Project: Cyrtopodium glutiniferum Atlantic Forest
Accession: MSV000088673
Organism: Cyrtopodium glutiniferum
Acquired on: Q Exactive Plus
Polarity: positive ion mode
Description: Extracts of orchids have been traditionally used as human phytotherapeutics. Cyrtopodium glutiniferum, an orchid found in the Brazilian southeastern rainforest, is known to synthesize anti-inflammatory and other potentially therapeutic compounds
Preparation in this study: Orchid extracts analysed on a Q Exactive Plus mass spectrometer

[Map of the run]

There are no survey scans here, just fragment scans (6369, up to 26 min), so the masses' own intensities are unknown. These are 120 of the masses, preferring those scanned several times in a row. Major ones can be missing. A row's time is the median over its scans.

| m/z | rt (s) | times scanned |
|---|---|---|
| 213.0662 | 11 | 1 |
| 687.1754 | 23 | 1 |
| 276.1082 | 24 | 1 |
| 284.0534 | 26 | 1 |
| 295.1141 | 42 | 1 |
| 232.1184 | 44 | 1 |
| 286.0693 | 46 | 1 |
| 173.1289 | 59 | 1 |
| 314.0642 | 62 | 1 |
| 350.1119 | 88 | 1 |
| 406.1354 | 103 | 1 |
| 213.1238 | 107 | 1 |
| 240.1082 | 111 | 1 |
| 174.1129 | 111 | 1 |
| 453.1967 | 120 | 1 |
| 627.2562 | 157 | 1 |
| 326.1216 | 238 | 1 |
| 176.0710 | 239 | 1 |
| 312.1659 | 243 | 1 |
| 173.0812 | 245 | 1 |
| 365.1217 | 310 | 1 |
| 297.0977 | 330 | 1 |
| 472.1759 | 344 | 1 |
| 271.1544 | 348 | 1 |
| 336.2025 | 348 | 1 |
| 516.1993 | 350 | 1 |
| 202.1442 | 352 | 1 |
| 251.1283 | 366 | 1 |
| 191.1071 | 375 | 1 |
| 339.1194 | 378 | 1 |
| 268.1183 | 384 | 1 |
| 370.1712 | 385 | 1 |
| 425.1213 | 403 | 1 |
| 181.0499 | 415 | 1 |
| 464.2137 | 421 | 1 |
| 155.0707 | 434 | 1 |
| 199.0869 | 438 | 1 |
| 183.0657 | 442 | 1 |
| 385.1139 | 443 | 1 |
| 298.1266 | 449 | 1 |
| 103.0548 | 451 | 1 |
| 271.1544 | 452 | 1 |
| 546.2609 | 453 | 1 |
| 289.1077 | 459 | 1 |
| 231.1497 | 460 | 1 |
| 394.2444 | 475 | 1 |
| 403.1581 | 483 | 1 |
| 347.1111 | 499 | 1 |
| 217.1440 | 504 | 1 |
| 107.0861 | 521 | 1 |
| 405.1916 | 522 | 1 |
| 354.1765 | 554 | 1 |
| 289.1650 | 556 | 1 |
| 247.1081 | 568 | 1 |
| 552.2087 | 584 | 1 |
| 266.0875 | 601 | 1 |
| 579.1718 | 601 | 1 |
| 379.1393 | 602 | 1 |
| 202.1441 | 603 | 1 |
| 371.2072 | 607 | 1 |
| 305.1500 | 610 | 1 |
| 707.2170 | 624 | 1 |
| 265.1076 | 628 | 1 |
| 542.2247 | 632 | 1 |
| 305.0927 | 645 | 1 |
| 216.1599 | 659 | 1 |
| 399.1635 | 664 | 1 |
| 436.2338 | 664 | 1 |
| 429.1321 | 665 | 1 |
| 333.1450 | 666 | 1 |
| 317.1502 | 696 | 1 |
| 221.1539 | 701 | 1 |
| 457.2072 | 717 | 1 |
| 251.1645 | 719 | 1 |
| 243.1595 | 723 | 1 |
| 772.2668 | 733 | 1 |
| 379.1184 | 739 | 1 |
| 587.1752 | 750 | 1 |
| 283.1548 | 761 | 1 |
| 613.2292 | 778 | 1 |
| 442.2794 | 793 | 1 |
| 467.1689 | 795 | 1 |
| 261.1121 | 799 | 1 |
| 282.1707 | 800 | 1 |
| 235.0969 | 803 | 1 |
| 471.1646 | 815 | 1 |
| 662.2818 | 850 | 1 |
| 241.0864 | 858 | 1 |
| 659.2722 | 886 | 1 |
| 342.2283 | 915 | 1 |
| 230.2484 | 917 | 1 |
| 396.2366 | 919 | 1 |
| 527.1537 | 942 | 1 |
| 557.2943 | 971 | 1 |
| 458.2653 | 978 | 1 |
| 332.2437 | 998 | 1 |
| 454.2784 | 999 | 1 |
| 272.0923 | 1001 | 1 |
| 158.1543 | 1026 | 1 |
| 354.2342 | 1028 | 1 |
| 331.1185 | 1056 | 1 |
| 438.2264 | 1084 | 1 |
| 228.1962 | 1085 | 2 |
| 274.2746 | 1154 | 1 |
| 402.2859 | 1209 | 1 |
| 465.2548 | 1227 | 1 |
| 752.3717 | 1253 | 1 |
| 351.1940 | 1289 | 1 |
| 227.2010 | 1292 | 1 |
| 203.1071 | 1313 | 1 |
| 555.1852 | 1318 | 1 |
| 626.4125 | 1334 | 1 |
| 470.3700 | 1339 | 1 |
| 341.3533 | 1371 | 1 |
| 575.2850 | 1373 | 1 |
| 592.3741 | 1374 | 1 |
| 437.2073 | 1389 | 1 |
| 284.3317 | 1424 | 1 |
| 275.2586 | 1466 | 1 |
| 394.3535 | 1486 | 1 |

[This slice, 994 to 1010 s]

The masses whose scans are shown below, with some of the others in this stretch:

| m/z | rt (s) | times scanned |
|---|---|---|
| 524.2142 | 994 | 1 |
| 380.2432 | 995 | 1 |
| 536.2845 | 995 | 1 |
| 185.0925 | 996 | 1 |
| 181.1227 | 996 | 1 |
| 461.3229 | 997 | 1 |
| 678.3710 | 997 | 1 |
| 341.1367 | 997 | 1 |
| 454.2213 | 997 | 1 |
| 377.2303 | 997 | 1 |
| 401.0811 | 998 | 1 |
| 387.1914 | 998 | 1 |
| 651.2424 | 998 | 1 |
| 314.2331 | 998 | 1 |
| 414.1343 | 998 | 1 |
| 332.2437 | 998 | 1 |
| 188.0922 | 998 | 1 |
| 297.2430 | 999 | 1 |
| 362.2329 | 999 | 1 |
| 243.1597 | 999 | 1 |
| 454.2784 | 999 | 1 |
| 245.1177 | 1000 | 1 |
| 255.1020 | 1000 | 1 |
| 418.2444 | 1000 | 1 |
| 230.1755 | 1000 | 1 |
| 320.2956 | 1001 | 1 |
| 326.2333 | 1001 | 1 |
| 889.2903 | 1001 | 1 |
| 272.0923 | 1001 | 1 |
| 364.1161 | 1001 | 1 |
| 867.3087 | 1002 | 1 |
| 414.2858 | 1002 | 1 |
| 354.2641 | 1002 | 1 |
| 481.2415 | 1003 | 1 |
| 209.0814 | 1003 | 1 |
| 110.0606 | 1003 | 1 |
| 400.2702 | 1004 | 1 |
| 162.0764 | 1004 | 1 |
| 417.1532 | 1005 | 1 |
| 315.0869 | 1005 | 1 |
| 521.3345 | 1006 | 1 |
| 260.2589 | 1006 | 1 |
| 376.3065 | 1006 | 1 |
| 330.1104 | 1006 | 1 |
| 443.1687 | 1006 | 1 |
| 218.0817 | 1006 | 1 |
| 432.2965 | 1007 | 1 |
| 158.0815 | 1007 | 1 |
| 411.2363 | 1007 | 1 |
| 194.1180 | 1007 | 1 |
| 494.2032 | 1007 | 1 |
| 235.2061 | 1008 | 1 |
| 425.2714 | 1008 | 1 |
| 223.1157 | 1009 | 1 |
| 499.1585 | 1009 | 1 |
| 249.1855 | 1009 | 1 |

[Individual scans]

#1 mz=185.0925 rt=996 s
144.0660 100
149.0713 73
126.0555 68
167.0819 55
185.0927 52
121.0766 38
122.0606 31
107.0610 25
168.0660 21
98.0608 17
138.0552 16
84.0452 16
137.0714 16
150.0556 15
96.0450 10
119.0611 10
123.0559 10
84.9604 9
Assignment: The ion is C8H13N2O3+.
Peak assignments:
  84.0452 C4H6NO+
  96.0450 C5H6NO+ loss of C3H7NO2
  98.0608 C5H8NO+ loss of C3H5NO2
  107.0610 C6H7N2+ loss of C2H6O3
  119.0611 C7H7N2+
  121.0766 C7H9N2+ loss of CH2O2 + H2O
  122.0606 C7H8NO+ loss of CH5NO2
  123.0559 C6H7N2O+ loss of C2H6O2
  126.0555 C6H8NO2+ loss of C2H5NO
  137.0714 C7H9N2O+ loss of CH4O2
  138.0552 C7H8NO2+ loss of CH5NO
  144.0660 C6H10NO3+ loss of C2H3N
  149.0713 C8H9N2O+ loss of 2 H2O
  150.0556 C8H8NO2+ loss of H2O + NH3
  167.0819 C8H11N2O2+ loss of H2O
  168.0660 C8H10NO3+ loss of NH3
  185.0927 C8H13N2O3+ (precursor)

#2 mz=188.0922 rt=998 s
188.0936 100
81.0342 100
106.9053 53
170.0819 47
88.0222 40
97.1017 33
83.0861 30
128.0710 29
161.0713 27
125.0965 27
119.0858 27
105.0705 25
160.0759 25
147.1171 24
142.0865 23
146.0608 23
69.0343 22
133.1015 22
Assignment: The ion is C8H14NO4+.
Peak assignments:
  69.0343 C4H5O+
  81.0342 C5H5O+
  83.0861 C6H11+
  97.1017 C7H13+ loss of CHNO4
  128.0710 C6H10NO2+ loss of C2H4O2
  142.0865 C7H12NO2+ loss of CH2O2
  170.0819 C8H12NO3+ loss of H2O
  188.0936 C8H14NO4+ (precursor)

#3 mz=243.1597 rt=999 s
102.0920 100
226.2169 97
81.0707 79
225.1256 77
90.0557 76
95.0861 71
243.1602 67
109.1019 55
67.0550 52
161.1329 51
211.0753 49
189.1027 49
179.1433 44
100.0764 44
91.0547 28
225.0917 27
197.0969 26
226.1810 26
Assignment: Tentative composition C13H23O4+. May be an in-source fragment.

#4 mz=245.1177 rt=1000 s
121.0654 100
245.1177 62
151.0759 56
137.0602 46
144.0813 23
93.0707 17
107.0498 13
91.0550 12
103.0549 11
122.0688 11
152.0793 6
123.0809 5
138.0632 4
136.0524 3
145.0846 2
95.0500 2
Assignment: [M+H]+ of C15H16O3; probably Batatasin IV, COc1cc(O)cc(CCc2ccccc2O)c1 or a near isomer.
Structure candidates for C15H16O3 [M+H]+, most likely first:
  Batatasin IV, COc1cc(O)cc(CCc2ccccc2O)c1, p=0.40
  COc1cc(O)cc(CCc2ccc(O)cc2)c1, p=0.23
  batatasin III, COc1cc(O)cc(CCc2cccc(O)c2)c1, p=0.09
  not listed, p=0.28
Peak assignments:
  91.0550 C7H7+
  93.0707 C7H9+
  103.0549 C8H7+
  107.0498 C7H7O+
  121.0654 C8H9O+
  123.0809 C8H11O+
  137.0602 C8H9O2+
  151.0759 C9H11O2+ loss of C6H6O
  245.1177 C15H17O3+ (precursor)

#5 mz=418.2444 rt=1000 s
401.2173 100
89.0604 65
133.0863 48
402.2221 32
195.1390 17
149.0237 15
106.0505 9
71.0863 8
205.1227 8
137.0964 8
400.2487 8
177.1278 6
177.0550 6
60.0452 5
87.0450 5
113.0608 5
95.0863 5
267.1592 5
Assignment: Tentative composition C20H36NO8+.
Peak assignments:
  71.0863 C5H11+
  87.0450 C4H7O2+
  89.0604 C4H9O2+
  95.0863 C7H11+
  113.0608 C6H9O2+
  133.0863 C6H13O3+
  137.0964 C9H13O+
  149.0237 C8H5O3+
  177.0550 C10H9O3+
  177.1278 C12H17O+
  195.1390 C12H19O2+
  205.1227 C13H17O2+

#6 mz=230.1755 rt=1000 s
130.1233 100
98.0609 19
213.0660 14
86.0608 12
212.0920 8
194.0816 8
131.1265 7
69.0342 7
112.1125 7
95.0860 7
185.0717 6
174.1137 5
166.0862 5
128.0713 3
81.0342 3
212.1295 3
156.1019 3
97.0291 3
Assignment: [M+H]+ of C12H23NO3, probably Icaridin, CCC(C)OC(=O)N1CCCCC1CCO.
Structure candidates for C12H23NO3 [M+H]+, most likely first:
  Icaridin, CCC(C)OC(=O)N1CCCCC1CCO, p=0.82
  not listed, p=0.18
Peak assignments:
  69.0342 C4H5O+
  86.0608 C4H8NO+
  95.0860 C7H11+
  98.0609 C5H8NO+
  112.1125 C7H14N+
  130.1233 C7H16NO+ from *N1CCCCC1CCO
  174.1137 C8H16NO3+ from *OC(=O)N1CCCCC1CCO

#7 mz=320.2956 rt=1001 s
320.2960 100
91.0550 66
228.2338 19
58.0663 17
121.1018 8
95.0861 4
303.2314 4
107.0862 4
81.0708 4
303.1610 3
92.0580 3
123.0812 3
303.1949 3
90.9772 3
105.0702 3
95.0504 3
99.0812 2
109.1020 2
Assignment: Ion C21H38NO+, likely [M]+ of C21H38NO; structure open.
Structure candidates for C21H38NO [M]+, most likely first:
  benzyl-(12-hydroxydodecyl)-dimethylazanium, C[N+](C)(CCCCCCCCCCCCO)Cc1ccccc1, p=0.45
  not listed, p=0.55
Peak assignments:
  58.0663 C3H8N+
  81.0708 C6H9+
  91.0550 C7H7+
  95.0504 C6H7O+
  95.0861 C7H11+
  105.0702 C8H9+
  107.0862 C8H11+
  121.1018 C9H13+
  123.0812 C8H11O+
  228.2338 C14H30NO+ loss of C7H8
  320.2960 C21H38NO+ (precursor)

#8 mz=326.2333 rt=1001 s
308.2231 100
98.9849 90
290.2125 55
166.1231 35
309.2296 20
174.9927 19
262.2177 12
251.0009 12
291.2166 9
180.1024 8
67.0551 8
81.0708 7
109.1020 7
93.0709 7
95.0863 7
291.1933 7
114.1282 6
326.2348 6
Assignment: Ion C18H32NO4+, likely [M+H]+ of C18H31NO4; structure open.
Structure candidates for C18H31NO4 [M+H]+, most likely first:
  8-[3-(7-carboxyheptyl)-1H-azirin-2-yl]octanoic acid, O=C(O)CCCCCCCC1=C(CCCCCCCC(=O)O)N1, p=0.09
  10-Nitrolinoleic acid, CCCCCC=CCC(=CCCCCCCCC(=O)O)[N+](=O)[O-], p=0.04
  not listed, p=0.87
Peak assignments:
  67.0551 C5H7+
  81.0708 C6H9+
  93.0709 C7H9+
  95.0863 C7H11+
  109.1020 C8H13+
  114.1282 C7H16N+
  166.1231 C10H16NO+
  180.1024 C10H14NO2+
  262.2177 C17H28NO+ loss of CH2O2 + H2O
  290.2125 C18H28NO2+ loss of 2 H2O
  308.2231 C18H30NO3+ loss of H2O
  326.2348 C18H32NO4+ (precursor)

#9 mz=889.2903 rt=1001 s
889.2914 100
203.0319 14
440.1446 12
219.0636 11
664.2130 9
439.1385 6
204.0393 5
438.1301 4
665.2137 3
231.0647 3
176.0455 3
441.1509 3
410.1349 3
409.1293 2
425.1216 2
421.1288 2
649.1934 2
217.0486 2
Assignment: Ion C44H50NaO18+, likely [M+Na]+ of C44H50O18; structure open.
Structure candidates for C44H50O18 [M+Na]+, most likely first:
  COc1cc(C(=O)C(CO)Oc2c(OC)cc(C3OCC4C(c5cc(OC)c(OC(CO)C(=O)c6cc(OC)c(O)c(OC)c6)c(OC)c5)OCC34)cc2OC)cc(OC)c1O (in silico), p=0.20
  not listed, p=0.80
Peak assignments:
  176.0455 C8H9NaO3+•
  203.0319 C9H8NaO4+
  217.0486 C10H10NaO4+
  219.0636 C10H12NaO4+
  231.0647 C11H12NaO4+
  409.1293 C23H21O7+
  410.1349 C21H23NaO7+•
  421.1288 C22H22NaO7+
  438.1301 C22H23NaO8+•
  439.1385 C22H24NaO8+
  441.1509 C31H21O3+
  889.2914 C44H50NaO18+ (precursor)

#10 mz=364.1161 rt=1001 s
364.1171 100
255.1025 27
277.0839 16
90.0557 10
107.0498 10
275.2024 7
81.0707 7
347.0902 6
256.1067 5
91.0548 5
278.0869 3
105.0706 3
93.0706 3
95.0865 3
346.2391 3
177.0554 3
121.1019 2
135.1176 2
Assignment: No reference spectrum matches. Candidate ion formulas, none certain: C19H17F3NO3+ 0.86. Under C19H17F3NO3+: fragments: 347.0902 C19H14F3O3+, 277.0839 C19H11F2+, 255.1025 C16H15O3+, 177.0554 C10H9O3+, 135.1176 C10H15+, 121.1019 C9H13+, 107.0498 C7H7O+, 105.0706 C8H9+, 95.0865 C7H11+, 91.0548 C7H7+, 90.0557 C3H8NO2+, 81.0707 C6H9+. Losses from the precursor: NH3 to 347.0902.

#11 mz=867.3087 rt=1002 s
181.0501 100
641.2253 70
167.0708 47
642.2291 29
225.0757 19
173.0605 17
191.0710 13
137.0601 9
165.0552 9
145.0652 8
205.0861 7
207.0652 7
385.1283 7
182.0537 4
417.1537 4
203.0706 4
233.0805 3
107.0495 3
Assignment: Appears at about the same time as scan 9, and the two masses fit one molecule, C44H50O18, as [M+Na]+ there and [M+H]+ here. So this ion is probably C44H51O18+.
Structure candidates for C44H50O18 [M+H]+, most likely first:
  COc1cc(C(=O)C(CO)Oc2c(OC)cc(C3OCC4C(c5cc(OC)c(OC(CO)C(=O)c6cc(OC)c(O)c(OC)c6)c(OC)c5)OCC34)cc2OC)cc(OC)c1O (in silico), p=0.13
  not listed, p=0.87
Peak assignments:
  137.0601 C8H9O2+
  145.0652 C10H9O+
  165.0552 C9H9O3+
  167.0708 C9H11O3+
  173.0605 C11H9O2+
  181.0501 C9H9O4+
  191.0710 C11H11O3+
  205.0861 C12H13O3+
  641.2253 C33H37O13+

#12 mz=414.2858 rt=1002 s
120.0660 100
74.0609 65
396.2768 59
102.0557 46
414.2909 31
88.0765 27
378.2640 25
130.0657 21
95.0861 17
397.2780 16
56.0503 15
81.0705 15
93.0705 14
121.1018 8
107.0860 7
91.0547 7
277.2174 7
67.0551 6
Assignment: Ion C22H40NO6+, likely [M+H]+ of C22H39NO6; structure open.
Peak assignments:
  56.0503 C3H6N+
  67.0551 C5H7+
  74.0609 C3H8NO+
  81.0705 C6H9+
  88.0765 C4H10NO+
  91.0547 C7H7+
  93.0705 C7H9+
  95.0861 C7H11+
  102.0557 C4H8NO2+
  107.0860 C8H11+
  120.0660 C4H10NO3+
  121.1018 C9H13+
  130.0657 C9H8N+
  277.2174 C18H29O2+
  396.2768 C22H38NO5+ loss of H2O
  414.2909 C22H40NO6+ (precursor)

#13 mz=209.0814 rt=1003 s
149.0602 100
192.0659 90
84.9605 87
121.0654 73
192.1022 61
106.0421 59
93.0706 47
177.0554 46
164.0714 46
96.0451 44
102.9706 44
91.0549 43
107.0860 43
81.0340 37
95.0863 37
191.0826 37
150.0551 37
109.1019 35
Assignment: Tentative composition C11H13O4+.
Structure candidates, most likely first:
  Genipin, COC(=O)C1=COC(O)C2C(CO)=CCC12 as [M+H-H2O]+, p=0.23
  COC(=O)C1=COC(=O)C2C(C)=CCC12 as [M+H]+, p=0.05
  COC(=O)c1oc2c(c1C)C(=O)CCC2 as [M+H]+, p=0.04
  not listed, p=0.68
Peak assignments:
  81.0340 C5H5O+
  91.0549 C7H7+
  93.0706 C7H9+
  95.0863 C7H11+
  106.0421 C7H6O+•
  107.0860 C8H11+
  109.1019 C8H13+ loss of C3O4
  121.0654 C8H9O+ loss of C3H4O3
  149.0602 C9H9O2+ loss of C2H4O2
  177.0554 C10H9O3+ loss of CH4O

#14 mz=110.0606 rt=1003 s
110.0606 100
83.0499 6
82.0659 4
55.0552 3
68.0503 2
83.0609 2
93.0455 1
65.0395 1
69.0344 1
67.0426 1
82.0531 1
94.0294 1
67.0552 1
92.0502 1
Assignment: The ion is C6H8NO+.
Peak assignments:
  55.0552 C4H7+ loss of C2HNO
  65.0395 C5H5+ loss of CH3NO
  67.0552 C5H7+ loss of HNCO
  68.0503 C4H6N+ loss of C2H2O
  69.0344 C4H5O+ loss of C2H3N
  82.0659 C5H8N+ loss of CO
  83.0499 C5H7O+ loss of HCN
  92.0502 C6H6N+ loss of H2O
  94.0294 C5H4NO+ loss of CH4
  110.0606 C6H8NO+ (precursor)

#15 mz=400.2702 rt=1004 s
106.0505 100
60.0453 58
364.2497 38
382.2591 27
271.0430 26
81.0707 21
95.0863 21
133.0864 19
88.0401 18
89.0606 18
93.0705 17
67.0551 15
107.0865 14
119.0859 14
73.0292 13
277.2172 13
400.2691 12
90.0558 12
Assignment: Ion C21H38NO6+, likely [M+H]+ of C21H37NO6; structure open.
Peak assignments:
  60.0453 C2H6NO+
  67.0551 C5H7+
  73.0292 C3H5O2+
  81.0707 C6H9+
  88.0401 C3H6NO2+
  90.0558 C3H8NO2+
  93.0705 C7H9+
  95.0863 C7H11+
  106.0505 C3H8NO3+
  107.0865 C8H11+
  119.0859 C9H11+
  277.2172 C18H29O2+
  364.2497 C21H34NO4+ loss of 2 H2O
  400.2691 C21H38NO6+ (precursor)

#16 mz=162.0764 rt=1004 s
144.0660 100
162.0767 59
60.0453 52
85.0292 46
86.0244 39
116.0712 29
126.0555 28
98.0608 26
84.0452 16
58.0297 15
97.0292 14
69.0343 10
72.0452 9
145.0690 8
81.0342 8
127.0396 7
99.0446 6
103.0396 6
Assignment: The ion is C6H12NO4+.
Structure candidates, most likely first:
  2-amino-3,4,5,6-tetrahydroxyhexanal, NC(C=O)C(O)C(O)C(O)CO as [M+H-H2O]+, p=0.11
  Glucosamine, NC1C(O)OC(CO)C(O)C1O as [M+H-H2O]+, p=0.05
  3-amino-2,3-dideoxy-scyllo-inosose, NC1CC(=O)C(O)C(O)C1O as [M+H]+, p=0.03
  not listed, p=0.81
Peak assignments:
  58.0297 C2H4NO+
  60.0453 C2H6NO+
  69.0343 C4H5O+ loss of C2H7NO3
  72.0452 C3H6NO+ loss of C3H6O3
  81.0342 C5H5O+
  84.0452 C4H6NO+ loss of C2H6O3
  85.0292 C4H5O2+ loss of C2H7NO2
  86.0244 C3H4NO2+ loss of C3H8O2
  97.0292 C5H5O2+
  98.0608 C5H8NO+ loss of CH2O2 + H2O
  99.0446 C5H7O2+ loss of CH5NO2
  103.0396 C4H7O3+ loss of C2H5NO
  116.0712 C5H10NO2+ loss of CH2O2
  126.0555 C6H8NO2+ loss of 2 H2O
  127.0396 C6H7O3+ loss of H2O + NH3
  144.0660 C6H10NO3+ loss of H2O
  162.0767 C6H12NO4+ (precursor)

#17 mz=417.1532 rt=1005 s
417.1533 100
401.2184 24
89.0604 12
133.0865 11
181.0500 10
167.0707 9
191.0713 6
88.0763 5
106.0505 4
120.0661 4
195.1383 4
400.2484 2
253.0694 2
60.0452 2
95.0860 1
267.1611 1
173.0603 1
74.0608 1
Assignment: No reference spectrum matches. No formula scored well. Small ions: 133.0865 C6H13O3+, 120.0661 C4H10NO3+, 106.0505 C3H8NO3+, 95.0860 C7H11+, 89.0604 C4H9O2+, 88.0763 C4H10NO+, 74.0608 C3H8NO+, 60.0452 C2H6NO+. Often a marker: 133.0865 (polyethylene glycol unit), 89.0604 (polyethylene glycol unit); isomers are possible.

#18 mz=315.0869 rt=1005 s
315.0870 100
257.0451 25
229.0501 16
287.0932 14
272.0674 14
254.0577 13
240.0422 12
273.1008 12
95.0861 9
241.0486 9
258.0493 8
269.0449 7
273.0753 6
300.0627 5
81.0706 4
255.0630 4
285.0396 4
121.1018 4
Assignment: Ion C17H15O6+, likely [M+H]+ of C17H14O6; structure open.

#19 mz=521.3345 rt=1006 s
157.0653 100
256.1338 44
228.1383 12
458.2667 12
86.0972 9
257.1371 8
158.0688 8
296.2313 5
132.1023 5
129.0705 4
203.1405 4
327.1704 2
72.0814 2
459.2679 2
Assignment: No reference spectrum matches. No formula scored well. Small ions: 157.0653 C11H9O+, 86.0972 C5H12N+.

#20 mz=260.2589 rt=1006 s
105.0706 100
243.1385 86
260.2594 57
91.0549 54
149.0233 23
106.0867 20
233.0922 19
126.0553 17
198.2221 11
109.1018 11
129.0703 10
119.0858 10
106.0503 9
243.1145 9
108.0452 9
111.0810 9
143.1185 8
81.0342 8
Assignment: Ion C15H34NO2+, likely [M+H]+ of C15H33NO2; structure open.

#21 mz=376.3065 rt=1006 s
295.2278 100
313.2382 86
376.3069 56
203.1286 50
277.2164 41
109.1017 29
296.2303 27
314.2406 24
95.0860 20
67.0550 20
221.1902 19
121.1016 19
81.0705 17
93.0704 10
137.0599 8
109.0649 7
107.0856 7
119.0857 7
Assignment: Ion C20H42NO5+, likely [M+NH4]+ of C20H38O5; structure open.
Structure candidates for C20H38O5 [M+NH4]+, most likely first:
  10-(10-hydroxydecoxy)-10-oxodecanoic acid, O=C(O)CCCCCCCCC(=O)OCCCCCCCCCCO, p=0.31
  14-(6-hydroxyhexoxy)-14-oxotetradecanoic acid, O=C(O)CCCCCCCCCCCCC(=O)OCCCCCCO, p=0.03
  not listed, p=0.66
Peak assignments:
  67.0550 C5H7+
  81.0705 C6H9+
  93.0704 C7H9+
  95.0860 C7H11+
  107.0856 C8H11+
  109.0649 C7H9O+
  109.1017 C8H13+
  119.0857 C9H11+
  121.1016 C9H13+
  137.0599 C8H9O2+
  203.1286 C10H19O4+
  295.2278 C18H31O3+
  313.2382 C18H33O4+
  376.3069 C20H42NO5+ (precursor)

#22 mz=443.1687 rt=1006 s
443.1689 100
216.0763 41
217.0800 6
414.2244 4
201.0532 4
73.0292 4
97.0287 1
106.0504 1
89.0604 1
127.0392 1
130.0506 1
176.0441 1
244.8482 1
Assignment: [M+Na]+ of C22H28O8; a weak lead is C=CCc1cc(OC)c(OC(CO)C(O)c2cc(OC)c(O)c(OC)c2)c(OC)c1 or something close to it.
Structure candidates for C22H28O8 [M+Na]+, most likely first:
  C=CCc1cc(OC)c(OC(CO)C(O)c2cc(OC)c(O)c(OC)c2)c(OC)c1, p=0.25
  not listed, p=0.75
Peak assignments:
  73.0292 C3H5O2+
  201.0532 C10H10NaO3+
  216.0763 C11H13NaO3+•
  443.1689 C22H28NaO8+ (precursor)

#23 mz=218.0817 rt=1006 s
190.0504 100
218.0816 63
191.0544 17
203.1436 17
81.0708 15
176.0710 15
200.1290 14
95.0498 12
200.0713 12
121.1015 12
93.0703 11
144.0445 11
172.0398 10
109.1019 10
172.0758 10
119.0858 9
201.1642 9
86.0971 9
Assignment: Ion C12H12NO3+, likely [M+H]+ of C12H11NO3; structure open.
Peak assignments:
  81.0708 C6H9+
  93.0703 C7H9+
  95.0498 C6H7O+
  119.0858 C9H11+ loss of C3HNO3
  144.0445 C9H6NO+ loss of C3H6O2
  172.0398 C10H6NO2+ loss of C2H6O
  172.0758 C11H10NO+ loss of CH2O2
  176.0710 C10H10NO2+ loss of C2H2O
  190.0504 C10H8NO3+ loss of C2H4
  200.0713 C12H10NO2+ loss of H2O
  218.0816 C12H12NO3+ (precursor)

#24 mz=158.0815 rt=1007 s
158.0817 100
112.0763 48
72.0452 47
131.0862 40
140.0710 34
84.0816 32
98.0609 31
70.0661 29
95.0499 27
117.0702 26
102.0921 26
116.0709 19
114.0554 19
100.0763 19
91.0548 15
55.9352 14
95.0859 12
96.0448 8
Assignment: Ion C7H12NO3+, likely [M+H]+ of C7H11NO3; structure open.
Peak assignments:
  70.0661 C4H8N+ loss of C3H4O3
  72.0452 C3H6NO+ loss of C4H6O2
  84.0816 C5H10N+ loss of C2H2O3
  95.0499 C6H7O+ loss of CH5NO2
  96.0448 C5H6NO+ loss of C2H6O2
  98.0609 C5H8NO+ loss of C2H4O2
  100.0763 C5H10NO+ loss of C2H2O2
  102.0921 C5H12NO+ loss of C2O2
  112.0763 C6H10NO+ loss of CH2O2
  114.0554 C5H8NO2+ loss of C2H4O
  116.0709 C5H10NO2+ loss of C2H2O
  140.0710 C7H10NO2+ loss of H2O
  158.0817 C7H12NO3+ (precursor)

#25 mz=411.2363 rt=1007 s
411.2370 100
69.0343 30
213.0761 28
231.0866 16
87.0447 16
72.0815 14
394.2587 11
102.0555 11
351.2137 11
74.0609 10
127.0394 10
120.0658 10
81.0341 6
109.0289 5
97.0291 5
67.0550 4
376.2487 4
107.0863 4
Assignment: Ion C20H36NaO7+, likely [M+Na]+ of C20H36O7; structure open. A better scan would help confirm this.
Peak assignments:
  67.0550 C5H7+
  69.0343 C4H5O+
  81.0341 C5H5O+
  87.0447 C4H7O2+
  97.0291 C5H5O2+
  107.0863 C8H11+
  109.0289 C6H5O2+
  127.0394 C6H7O3+
  213.0761 C10H13O5+
  231.0866 C10H15O6+
  411.2370 C20H36NaO7+ (precursor)

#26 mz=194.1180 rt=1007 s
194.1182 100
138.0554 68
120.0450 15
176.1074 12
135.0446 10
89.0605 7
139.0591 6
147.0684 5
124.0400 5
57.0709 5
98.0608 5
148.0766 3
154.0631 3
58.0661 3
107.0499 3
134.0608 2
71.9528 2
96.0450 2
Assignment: The ion is C11H16NO2+.
Peak assignments:
  57.0709 C4H9+
  98.0608 C5H8NO+ loss of C6H8O
  120.0450 C7H6NO+ loss of C4H10O
  124.0400 C6H6NO2+ loss of C5H10
  135.0446 C8H7O2+ loss of C3H9N
  138.0554 C7H8NO2+ loss of C4H8
  148.0766 C9H10NO+ loss of C2H6O
  176.1074 C11H14NO+ loss of H2O
  194.1182 C11H16NO2+ (precursor)

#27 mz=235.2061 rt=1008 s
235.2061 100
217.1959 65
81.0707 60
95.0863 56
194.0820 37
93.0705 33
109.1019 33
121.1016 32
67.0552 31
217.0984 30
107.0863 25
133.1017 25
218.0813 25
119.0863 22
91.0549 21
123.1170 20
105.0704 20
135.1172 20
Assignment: The ion is C16H27O+.
Peak assignments:
  67.0552 C5H7+
  81.0707 C6H9+
  91.0549 C7H7+
  93.0705 C7H9+
  95.0863 C7H11+
  105.0704 C8H9+
  107.0863 C8H11+
  109.1019 C8H13+
  119.0863 C9H11+
  121.1016 C9H13+
  123.1170 C9H15+
  133.1017 C10H13+
  135.1172 C10H15+
  217.1959 C16H25+ loss of H2O
  235.2061 C16H27O+ (precursor)

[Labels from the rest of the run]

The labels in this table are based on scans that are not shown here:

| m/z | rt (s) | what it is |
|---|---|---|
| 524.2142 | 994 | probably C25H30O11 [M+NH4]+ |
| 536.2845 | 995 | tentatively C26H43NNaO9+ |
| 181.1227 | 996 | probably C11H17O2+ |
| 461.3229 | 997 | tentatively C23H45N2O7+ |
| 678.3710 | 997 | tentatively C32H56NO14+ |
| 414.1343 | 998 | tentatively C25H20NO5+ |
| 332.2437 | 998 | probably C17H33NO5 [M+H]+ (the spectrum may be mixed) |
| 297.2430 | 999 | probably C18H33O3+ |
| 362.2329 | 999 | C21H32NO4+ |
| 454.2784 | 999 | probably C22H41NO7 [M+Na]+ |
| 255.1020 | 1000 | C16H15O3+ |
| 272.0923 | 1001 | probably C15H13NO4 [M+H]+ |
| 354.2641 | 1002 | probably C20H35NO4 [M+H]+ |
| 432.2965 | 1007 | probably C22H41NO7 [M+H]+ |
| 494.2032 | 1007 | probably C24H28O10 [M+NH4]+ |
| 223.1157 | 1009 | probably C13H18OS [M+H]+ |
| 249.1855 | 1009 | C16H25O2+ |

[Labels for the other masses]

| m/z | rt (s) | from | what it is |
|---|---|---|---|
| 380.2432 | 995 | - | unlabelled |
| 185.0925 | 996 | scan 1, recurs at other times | C8H13N2O3+ (perhaps background, or a peak's tail) |
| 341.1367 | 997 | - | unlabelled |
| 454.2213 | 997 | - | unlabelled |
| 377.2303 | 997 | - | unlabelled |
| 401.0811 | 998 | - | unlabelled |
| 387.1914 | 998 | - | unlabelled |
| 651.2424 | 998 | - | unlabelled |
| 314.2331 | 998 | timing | probably [M+H-H2O]+ of the molecule that gives 332.2437 (C17H33NO5) |
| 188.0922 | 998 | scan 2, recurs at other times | C8H14NO4+ (perhaps background, or a peak's tail) |
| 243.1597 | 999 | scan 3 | tentatively C13H23O4+ |
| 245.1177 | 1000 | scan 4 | likely Batatasin IV or an isomer, C15H16O3 [M+H]+ |
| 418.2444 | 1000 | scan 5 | tentatively C20H36NO8+ |
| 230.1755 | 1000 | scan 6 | likely Icaridin, C12H23NO3 [M+H]+ |
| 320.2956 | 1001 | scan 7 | probably C21H38NO [M]+ |
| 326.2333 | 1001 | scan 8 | probably C18H31NO4 [M+H]+ |
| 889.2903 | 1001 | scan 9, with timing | probably [M+Na]+ of the molecule that gives 867.3087 (C44H50O18) |
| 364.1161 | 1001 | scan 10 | unlabelled |
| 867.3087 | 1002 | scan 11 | probably C44H50O18 [M+H]+ |
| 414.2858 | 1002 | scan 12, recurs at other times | probably C22H39NO6 [M+H]+ (perhaps background, or a peak's tail) |
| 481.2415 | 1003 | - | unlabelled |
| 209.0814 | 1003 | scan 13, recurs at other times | tentatively C11H13O4+ (perhaps background, or a peak's tail) |
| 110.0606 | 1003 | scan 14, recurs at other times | C6H8NO+ (perhaps background, or a peak's tail) |
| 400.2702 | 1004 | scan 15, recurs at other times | probably C21H37NO6 [M+H]+ (perhaps background, or a peak's tail) |
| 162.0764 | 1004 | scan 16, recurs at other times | C6H12NO4+ (perhaps background, or a peak's tail) |
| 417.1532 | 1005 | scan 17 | unlabelled |
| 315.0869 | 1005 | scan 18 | probably C17H14O6 [M+H]+ |
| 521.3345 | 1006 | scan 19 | unlabelled |
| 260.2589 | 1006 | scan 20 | probably C15H33NO2 [M+H]+ |
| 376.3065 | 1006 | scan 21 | probably C20H38O5 [M+NH4]+ |
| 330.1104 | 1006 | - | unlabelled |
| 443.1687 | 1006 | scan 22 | tentatively C=CCc1cc(OC)c(OC(CO)C(O)c2cc(OC)c(O)c(OC)c2)c(OC)c1 or an isomer, C22H28O8 [M+Na]+ |
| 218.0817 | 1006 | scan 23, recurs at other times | probably C12H11NO3 [M+H]+ (perhaps background, or a peak's tail) |
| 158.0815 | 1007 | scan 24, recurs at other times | probably C7H11NO3 [M+H]+ (perhaps background, or a peak's tail) |
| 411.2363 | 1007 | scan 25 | probably C20H36O7 [M+Na]+ |
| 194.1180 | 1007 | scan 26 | C11H16NO2+ |
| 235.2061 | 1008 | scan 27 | C16H27O+ |
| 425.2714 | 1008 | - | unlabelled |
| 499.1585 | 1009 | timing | probably [M+Na]+ of the molecule that gives 494.2032 (C24H28O10) |

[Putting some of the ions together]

- At 998 s, 2 masses probably come from one molecule, C17H33NO5: 332.2437 [M+H]+ and 314.2331 [M+H-H2O]+.
- At 1002 s, 2 masses probably come from one molecule, C44H50O18: 867.3087 [M+H]+ and 889.2903 [M+Na]+.
- At 1007 s, 2 masses probably come from one molecule, C24H28O10: 494.2032 [M+NH4]+ and 499.1585 [M+Na]+.